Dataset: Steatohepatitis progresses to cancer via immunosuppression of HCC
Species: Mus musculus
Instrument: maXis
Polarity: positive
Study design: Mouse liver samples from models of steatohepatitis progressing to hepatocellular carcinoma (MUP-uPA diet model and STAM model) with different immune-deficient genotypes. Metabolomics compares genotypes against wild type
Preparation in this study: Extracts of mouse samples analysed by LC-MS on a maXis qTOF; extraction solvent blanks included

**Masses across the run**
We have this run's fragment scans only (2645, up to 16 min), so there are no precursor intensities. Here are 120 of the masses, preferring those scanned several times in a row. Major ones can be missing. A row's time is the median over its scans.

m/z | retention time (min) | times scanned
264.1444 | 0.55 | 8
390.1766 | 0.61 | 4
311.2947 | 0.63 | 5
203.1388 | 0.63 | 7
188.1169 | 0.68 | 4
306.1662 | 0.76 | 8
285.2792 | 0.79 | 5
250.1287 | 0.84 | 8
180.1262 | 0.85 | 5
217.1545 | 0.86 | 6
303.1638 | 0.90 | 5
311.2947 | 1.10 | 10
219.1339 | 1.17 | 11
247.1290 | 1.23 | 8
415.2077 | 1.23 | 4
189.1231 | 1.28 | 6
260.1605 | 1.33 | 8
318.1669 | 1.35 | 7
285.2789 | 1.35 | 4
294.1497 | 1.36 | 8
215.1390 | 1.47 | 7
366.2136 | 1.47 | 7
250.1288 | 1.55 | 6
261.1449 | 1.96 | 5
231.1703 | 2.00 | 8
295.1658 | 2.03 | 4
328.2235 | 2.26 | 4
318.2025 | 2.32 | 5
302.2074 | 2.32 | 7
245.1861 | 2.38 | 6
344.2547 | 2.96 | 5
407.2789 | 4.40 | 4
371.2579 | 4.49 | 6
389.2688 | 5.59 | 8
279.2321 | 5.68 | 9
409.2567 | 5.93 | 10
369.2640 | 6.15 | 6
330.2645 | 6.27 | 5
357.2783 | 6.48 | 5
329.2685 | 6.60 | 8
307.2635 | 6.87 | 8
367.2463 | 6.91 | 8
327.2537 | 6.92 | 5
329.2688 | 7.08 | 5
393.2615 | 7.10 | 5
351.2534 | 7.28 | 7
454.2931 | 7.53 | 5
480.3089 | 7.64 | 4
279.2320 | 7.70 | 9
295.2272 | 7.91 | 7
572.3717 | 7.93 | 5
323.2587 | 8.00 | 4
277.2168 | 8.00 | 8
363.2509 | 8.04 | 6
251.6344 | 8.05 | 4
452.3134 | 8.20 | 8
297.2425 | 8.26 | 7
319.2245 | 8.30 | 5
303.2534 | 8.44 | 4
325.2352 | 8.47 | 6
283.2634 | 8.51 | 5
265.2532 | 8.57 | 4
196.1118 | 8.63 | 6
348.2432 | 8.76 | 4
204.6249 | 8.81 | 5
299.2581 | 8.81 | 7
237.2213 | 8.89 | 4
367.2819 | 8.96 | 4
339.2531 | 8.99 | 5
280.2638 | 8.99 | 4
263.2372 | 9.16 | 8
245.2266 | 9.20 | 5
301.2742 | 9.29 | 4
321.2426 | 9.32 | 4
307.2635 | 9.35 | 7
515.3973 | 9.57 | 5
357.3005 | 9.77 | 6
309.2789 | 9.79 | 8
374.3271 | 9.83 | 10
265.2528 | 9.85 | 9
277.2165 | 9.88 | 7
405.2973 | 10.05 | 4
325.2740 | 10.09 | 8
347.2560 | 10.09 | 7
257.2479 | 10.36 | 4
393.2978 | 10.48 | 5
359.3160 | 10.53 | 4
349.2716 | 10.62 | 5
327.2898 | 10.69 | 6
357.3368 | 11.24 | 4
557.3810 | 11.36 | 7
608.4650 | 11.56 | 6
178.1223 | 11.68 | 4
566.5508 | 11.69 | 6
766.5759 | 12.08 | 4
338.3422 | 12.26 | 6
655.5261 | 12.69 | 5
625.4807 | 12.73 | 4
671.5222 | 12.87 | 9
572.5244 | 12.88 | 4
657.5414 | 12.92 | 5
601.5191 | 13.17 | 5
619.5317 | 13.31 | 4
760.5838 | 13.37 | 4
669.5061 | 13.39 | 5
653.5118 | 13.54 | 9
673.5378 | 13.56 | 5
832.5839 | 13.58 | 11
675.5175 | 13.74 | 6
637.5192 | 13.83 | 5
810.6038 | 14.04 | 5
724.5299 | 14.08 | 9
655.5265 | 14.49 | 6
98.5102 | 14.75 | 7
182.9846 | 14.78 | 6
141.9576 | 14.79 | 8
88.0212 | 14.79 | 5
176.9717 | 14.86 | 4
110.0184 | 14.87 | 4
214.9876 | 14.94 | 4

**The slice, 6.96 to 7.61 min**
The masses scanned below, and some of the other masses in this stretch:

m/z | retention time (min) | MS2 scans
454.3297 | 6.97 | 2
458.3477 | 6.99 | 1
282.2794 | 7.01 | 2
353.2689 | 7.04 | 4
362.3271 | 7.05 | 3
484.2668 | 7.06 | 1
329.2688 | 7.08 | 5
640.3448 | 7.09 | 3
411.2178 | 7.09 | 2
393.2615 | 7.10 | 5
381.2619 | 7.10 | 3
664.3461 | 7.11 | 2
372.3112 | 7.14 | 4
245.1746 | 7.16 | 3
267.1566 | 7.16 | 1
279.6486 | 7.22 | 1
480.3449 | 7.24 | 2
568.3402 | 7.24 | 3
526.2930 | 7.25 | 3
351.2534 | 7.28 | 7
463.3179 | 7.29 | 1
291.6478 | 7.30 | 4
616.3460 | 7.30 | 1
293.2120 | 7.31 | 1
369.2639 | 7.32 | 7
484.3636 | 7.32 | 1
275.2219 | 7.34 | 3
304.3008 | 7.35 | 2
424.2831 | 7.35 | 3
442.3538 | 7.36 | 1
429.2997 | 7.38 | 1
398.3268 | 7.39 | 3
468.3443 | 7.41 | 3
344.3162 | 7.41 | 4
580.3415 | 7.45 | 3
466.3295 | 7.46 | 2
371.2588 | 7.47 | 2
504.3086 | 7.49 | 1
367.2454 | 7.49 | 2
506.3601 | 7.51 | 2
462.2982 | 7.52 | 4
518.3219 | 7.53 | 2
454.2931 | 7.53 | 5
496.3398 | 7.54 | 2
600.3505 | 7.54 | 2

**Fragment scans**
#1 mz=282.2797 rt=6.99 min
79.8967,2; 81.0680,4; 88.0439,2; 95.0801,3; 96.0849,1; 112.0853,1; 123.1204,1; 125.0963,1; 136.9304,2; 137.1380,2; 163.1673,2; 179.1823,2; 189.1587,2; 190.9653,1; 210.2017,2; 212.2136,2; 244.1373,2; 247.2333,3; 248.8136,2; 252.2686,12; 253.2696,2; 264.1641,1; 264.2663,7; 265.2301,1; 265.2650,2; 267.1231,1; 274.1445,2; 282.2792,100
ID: Composition C18H36NO+; not identified further.

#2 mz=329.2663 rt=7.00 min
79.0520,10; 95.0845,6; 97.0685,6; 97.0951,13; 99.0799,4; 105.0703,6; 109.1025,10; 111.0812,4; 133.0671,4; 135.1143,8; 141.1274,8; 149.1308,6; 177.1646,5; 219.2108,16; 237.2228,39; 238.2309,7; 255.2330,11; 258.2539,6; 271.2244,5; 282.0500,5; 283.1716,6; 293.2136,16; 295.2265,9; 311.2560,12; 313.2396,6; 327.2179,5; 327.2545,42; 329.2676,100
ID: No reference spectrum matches. Formula: undetermined. Small ions: 105.0703 C8H9+, 95.0845 C7H11+.

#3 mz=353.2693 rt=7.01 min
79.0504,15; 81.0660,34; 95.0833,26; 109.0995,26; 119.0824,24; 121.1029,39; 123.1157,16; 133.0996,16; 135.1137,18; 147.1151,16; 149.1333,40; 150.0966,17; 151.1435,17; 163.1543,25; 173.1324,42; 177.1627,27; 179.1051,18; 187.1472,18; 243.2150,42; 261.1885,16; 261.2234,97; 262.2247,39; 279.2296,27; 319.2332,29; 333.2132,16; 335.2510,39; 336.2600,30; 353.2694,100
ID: Composition C21H37O4+; not identified further. Some main peaks are unassigned, so the spectrum may be mixed.

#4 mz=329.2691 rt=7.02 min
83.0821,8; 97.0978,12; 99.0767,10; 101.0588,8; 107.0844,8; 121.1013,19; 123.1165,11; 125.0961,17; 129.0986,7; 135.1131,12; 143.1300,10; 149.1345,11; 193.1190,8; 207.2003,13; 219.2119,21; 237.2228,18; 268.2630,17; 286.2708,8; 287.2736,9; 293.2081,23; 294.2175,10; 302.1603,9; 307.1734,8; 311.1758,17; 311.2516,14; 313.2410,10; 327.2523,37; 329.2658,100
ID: Tentative composition C19H37O4+.

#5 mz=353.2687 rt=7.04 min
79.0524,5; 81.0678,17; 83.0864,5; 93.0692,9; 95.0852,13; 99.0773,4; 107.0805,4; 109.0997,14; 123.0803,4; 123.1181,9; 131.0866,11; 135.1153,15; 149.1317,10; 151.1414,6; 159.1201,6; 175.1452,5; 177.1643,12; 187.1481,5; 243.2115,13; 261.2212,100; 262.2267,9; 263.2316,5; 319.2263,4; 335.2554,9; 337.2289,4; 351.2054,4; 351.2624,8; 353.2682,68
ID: Tentatively the lipid MG 18:3 (C21H36O4, [M+H]+). This scan alone may not settle the call. Confidence 0.54.
Peak formulas, by exact mass:
  93.0692 = C7H9+
  95.0852 = C7H11+
  109.0997 = C8H13+
  123.0803 = C8H11O+
  135.1153 = C10H15+
  149.1317 = C11H17+
  187.1481 = C14H19+
  261.2212 = C18H29O+ (loss of C3H8O3)
  319.2263 = C20H31O3+
  335.2554 = C21H35O3+ (loss of H2O)

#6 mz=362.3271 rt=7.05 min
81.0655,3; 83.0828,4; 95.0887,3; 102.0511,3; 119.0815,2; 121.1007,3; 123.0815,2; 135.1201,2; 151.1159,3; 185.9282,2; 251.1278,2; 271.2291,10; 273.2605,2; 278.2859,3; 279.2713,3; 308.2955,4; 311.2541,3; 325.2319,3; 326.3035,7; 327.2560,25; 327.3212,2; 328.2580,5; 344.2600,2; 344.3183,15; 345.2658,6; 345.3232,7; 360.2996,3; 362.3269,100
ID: Tentative composition C20H44NO4+. This scan alone may not settle the call.

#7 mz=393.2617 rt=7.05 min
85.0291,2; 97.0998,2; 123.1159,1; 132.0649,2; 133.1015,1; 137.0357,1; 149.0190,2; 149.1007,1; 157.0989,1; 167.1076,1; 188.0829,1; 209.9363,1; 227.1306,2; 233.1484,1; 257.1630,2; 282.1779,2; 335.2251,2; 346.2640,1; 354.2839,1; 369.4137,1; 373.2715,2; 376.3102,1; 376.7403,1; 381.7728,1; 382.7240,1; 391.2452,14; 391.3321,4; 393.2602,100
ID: Tentative composition C21H38NaO5+. This scan alone may not settle the call.

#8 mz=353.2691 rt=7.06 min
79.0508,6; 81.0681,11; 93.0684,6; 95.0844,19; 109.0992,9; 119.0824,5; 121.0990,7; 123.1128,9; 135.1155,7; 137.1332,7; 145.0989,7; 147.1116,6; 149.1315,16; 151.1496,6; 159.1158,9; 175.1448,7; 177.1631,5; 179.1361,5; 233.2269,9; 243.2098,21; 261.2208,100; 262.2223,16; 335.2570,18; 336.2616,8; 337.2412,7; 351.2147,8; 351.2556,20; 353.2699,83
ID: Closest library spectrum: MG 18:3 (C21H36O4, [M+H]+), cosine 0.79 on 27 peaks; too weak to name it. Candidate ion formulas, none certain: C21H37O4+, score 0.93. Top candidate: [M+H]+ of C21H36O4. Assuming C21H37O4+: peaks explained: 335.2570 C21H35O3+, 261.2208 C18H29O+, 243.2098 C18H27+, 177.1631 C13H21+, 159.1158 C12H15+, 149.1315 C11H17+, 135.1155 C10H15+, 95.0844 C7H11+. Losses from the precursor: H2O to 335.2570.

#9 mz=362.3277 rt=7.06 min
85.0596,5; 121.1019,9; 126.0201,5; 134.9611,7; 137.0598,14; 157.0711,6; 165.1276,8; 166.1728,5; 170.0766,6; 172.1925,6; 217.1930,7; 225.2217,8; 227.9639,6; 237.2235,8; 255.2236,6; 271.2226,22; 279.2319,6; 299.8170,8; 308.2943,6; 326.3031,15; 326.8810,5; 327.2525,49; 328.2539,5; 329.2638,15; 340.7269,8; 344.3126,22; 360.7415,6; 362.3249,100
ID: Tentative composition C20H44NO4+. This scan alone may not settle the call.

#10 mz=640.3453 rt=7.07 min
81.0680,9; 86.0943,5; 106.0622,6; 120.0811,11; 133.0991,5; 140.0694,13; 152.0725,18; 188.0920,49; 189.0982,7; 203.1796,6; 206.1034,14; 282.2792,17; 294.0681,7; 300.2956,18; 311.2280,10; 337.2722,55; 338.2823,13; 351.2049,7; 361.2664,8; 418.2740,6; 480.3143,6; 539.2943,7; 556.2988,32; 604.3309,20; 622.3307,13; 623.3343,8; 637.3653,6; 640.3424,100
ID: Tentatively CCCCCC=CCC=CCCCCCCCC(=O)OCC(O)COP(=O)(O)OCCNCC1(O)OCC(O)C(O)C1O or a related isomer (C29H54NO12P, [M+H]+). This scan alone may not settle the call. Confidence 0.50.
Ranked candidates for C29H54NO12P [M+H]+:
  CCCCCC=CCC=CCCCCCCCC(=O)OCC(O)COP(=O)(O)OCCNCC1(O)OCC(O)C(O)C1O: 36%
  CCCCCC=CCC=CCCCCCCCC(=O)OC(CO)COP(=O)(O)OCCNCC1(O)OCC(O)C(O)C1O: 22%
  Hexosyl LPE 18:2, CCCCCC=CCC=CCCCCCCCC(=O)OC(CO)COP(=O)(O)OCCNC1OC(CO)C(O)C(O)C1O: 5%
  something else: 37%
Peak formulas, by exact mass:
  120.0811 = C8H10N+
  140.0694 = C7H10NO2+
  203.1796 = C15H23+
  282.2792 = C18H36NO+
  337.2722 = C21H37O3+
  338.2823 = C24H36N+
  480.3143 = C23H46NO9+
  539.2943 = C25H48O10P+
  622.3307 = C29H53NO11P+ (loss of H2O)
  640.3424 = precursor

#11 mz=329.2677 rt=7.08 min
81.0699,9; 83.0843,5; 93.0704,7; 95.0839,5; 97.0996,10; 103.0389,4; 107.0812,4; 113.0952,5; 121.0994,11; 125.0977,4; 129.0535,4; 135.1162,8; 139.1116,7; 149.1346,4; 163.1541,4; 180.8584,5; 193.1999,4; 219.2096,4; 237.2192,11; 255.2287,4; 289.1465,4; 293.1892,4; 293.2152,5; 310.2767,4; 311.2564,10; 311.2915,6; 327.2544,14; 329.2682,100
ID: Composition C19H37O4+; not identified further.

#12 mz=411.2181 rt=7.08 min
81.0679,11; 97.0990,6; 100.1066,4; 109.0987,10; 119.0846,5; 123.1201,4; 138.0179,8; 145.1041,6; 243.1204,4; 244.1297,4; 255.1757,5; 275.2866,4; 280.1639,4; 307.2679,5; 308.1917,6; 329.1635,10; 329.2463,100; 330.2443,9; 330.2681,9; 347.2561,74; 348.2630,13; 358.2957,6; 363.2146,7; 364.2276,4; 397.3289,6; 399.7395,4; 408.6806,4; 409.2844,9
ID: Tentative composition C20H36NaO5S+. This scan alone may not settle the call.

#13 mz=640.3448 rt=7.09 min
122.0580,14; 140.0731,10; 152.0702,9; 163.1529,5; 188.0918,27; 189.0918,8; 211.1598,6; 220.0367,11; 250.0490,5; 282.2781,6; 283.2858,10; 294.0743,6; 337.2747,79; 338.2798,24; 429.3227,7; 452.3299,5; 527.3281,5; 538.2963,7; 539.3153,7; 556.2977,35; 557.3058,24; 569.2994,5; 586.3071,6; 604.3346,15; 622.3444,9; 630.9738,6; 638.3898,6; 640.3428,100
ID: Tentative composition C29H55NO12P+. Confidence 0.56. Class: Glycerophospholipids.
Ranked candidates for C29H54NO12P [M+H]+:
  Hexosyl LPE 18:2, CCCCCC=CCC=CCCCCCCCC(=O)OC(CO)COP(=O)(O)OCCNC1OC(CO)C(O)C(O)C1O: 22%
  CCCCCC=CCC=CCCCCCCCC(=O)OCC(O)COP(=O)(O)OCCNCC1(O)OCC(O)C(O)C1O: 8%
  CCCCCC=CCC=CCCCCCCCC(=O)OC(CO)COP(=O)(O)OCCNCC1(O)OCC(O)C(O)C1O: 7%
  something else: 63%
Peak formulas, by exact mass:
  152.0702 = C8H10NO2+
  188.0918 = C8H14NO4+
  220.0367 = C7H11NO5P+
  250.0490 = C15H8NO3+
  282.2781 = C18H36NO+
  294.0743 = C17H12NO4+
  337.2747 = C24H35N+•
  557.3058 = C25H50O11P+ (loss of C4H5NO)
  640.3428 = precursor

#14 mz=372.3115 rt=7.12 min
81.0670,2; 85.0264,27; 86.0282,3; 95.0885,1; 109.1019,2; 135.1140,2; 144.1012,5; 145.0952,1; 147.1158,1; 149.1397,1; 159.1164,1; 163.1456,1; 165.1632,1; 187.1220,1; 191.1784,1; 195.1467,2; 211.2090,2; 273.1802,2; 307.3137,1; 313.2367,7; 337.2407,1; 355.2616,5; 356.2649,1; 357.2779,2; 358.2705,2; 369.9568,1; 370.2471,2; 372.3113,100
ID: Composition C21H42NO4+; not identified further.

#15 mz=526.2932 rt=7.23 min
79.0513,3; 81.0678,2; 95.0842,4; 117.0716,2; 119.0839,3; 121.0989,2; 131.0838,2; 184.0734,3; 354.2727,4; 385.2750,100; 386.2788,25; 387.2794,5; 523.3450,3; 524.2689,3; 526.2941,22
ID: Lipid: LPE 22:6 (C27H44NO7P, [M+H]+).

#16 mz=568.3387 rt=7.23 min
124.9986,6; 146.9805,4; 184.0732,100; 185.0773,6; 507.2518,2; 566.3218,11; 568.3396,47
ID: Composition C30H51NO7P+; not identified further. Confidence 0.99.
Peak formulas, by exact mass:
  124.9986 = C2H6O4P+
  184.0732 = C5H15NO4P+
  568.3396 = precursor

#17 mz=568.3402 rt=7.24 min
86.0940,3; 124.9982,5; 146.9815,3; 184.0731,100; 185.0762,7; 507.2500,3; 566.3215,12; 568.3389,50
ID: Composition C30H51NO7P+; not identified further. Confidence 0.99.
Peak formulas, by exact mass:
  184.0731 = C5H15NO4P+
  568.3389 = precursor

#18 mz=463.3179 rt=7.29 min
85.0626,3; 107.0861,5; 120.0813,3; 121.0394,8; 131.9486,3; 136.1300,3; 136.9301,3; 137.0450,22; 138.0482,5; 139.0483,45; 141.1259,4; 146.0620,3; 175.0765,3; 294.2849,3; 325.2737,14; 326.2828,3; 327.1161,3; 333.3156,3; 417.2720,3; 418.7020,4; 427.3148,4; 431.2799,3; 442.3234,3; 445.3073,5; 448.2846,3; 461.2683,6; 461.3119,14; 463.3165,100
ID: Composition C24H48O6P+; not identified further. This ion alone may not settle the call.

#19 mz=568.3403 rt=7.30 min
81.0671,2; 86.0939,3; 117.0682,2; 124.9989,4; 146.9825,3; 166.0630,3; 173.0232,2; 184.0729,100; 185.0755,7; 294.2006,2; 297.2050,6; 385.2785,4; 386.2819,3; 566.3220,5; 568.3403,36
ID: Composition C30H51NO7P+; not identified further. Confidence 0.99. Class: Glycerophospholipids.
Peak formulas, by exact mass:
  124.9989 = C2H6O4P+
  184.0729 = C5H15NO4P+
  297.2050 = C17H29O4+
  568.3403 = precursor

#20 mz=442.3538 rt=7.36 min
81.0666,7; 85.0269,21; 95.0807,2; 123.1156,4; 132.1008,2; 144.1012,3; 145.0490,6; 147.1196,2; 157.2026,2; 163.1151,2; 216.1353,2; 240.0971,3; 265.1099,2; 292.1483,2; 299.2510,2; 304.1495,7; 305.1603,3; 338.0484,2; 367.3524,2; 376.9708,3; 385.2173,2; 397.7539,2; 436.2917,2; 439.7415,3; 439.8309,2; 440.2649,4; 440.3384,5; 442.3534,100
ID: CAR 18:1;O, C25H47NO5, [M+H]+; acylcarnitine by its class-specific fragments.
Peak formulas, by exact mass:
  123.1156 = C9H15+
  132.1008 = C6H14NO2+
  144.1012 = C7H14NO2+
  145.0490 = C6H9O4+
  442.3534 = precursor

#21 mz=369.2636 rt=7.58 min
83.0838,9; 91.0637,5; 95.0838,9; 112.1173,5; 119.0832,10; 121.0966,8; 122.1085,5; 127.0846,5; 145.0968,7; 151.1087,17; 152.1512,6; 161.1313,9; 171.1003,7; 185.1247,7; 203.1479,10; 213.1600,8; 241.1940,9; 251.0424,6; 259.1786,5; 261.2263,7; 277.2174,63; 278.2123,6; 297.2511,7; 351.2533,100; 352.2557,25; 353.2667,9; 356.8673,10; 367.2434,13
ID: C21H37O5+; most likely C21H36O5 as [M+H]+. No structure assigned.

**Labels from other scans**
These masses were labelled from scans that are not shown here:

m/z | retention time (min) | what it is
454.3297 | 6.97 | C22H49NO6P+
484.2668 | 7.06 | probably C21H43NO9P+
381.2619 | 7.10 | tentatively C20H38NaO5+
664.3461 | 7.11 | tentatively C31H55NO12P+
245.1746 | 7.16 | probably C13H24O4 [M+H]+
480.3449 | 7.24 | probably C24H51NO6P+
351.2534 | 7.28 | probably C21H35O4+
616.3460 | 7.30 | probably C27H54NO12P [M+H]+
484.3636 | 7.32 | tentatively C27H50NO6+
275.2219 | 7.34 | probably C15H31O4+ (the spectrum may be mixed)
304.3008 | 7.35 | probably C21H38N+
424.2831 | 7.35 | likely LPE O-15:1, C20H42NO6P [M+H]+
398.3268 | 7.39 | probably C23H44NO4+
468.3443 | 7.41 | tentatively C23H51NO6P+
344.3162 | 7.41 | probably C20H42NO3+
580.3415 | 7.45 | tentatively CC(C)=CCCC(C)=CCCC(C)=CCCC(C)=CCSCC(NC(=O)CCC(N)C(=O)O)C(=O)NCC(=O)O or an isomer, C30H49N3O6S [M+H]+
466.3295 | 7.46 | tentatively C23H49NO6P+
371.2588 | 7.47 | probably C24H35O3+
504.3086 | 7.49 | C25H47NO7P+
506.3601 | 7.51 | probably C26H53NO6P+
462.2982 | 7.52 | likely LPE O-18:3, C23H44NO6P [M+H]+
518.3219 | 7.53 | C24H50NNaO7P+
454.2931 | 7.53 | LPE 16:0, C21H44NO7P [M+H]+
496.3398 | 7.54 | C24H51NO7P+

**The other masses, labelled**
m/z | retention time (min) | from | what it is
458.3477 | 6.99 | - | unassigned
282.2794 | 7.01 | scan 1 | probably C18H36NO+
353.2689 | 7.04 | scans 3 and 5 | tentatively MG 18:3, C21H36O4 [M+H]+
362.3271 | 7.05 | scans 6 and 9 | tentatively C20H44NO4+
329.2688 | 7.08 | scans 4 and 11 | tentatively C19H37O4+
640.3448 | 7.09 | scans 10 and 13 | tentatively CCCCCC=CCC=CCCCCCCCC(=O)OCC(O)COP(=O)(O)OCCNCC1(O)OCC(O)C(O)C1O or an isomer, C29H54NO12P [M+H]+
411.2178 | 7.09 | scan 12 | tentatively C20H36NaO5S+
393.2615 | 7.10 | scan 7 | tentatively C21H38NaO5+
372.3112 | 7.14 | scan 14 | probably C21H42NO4+
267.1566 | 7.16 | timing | probably [M+Na]+ of the molecule that gives 245.1746 (C13H24O4)
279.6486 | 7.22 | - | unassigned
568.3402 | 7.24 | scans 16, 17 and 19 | C30H51NO7P+
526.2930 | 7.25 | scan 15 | LPE 22:6, C27H44NO7P [M+H]+
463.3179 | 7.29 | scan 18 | probably C24H48O6P+
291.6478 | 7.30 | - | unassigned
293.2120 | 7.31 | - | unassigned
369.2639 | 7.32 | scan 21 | probably C21H36O5 [M+H]+
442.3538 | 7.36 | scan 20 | CAR 18:1;O, C25H47NO5 [M+H]+
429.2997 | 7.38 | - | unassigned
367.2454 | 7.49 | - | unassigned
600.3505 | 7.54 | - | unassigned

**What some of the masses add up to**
- At 7.16 min, 2 masses probably come from one molecule, C13H24O4: 245.1746 [M+H]+ and 267.1566 [M+Na]+.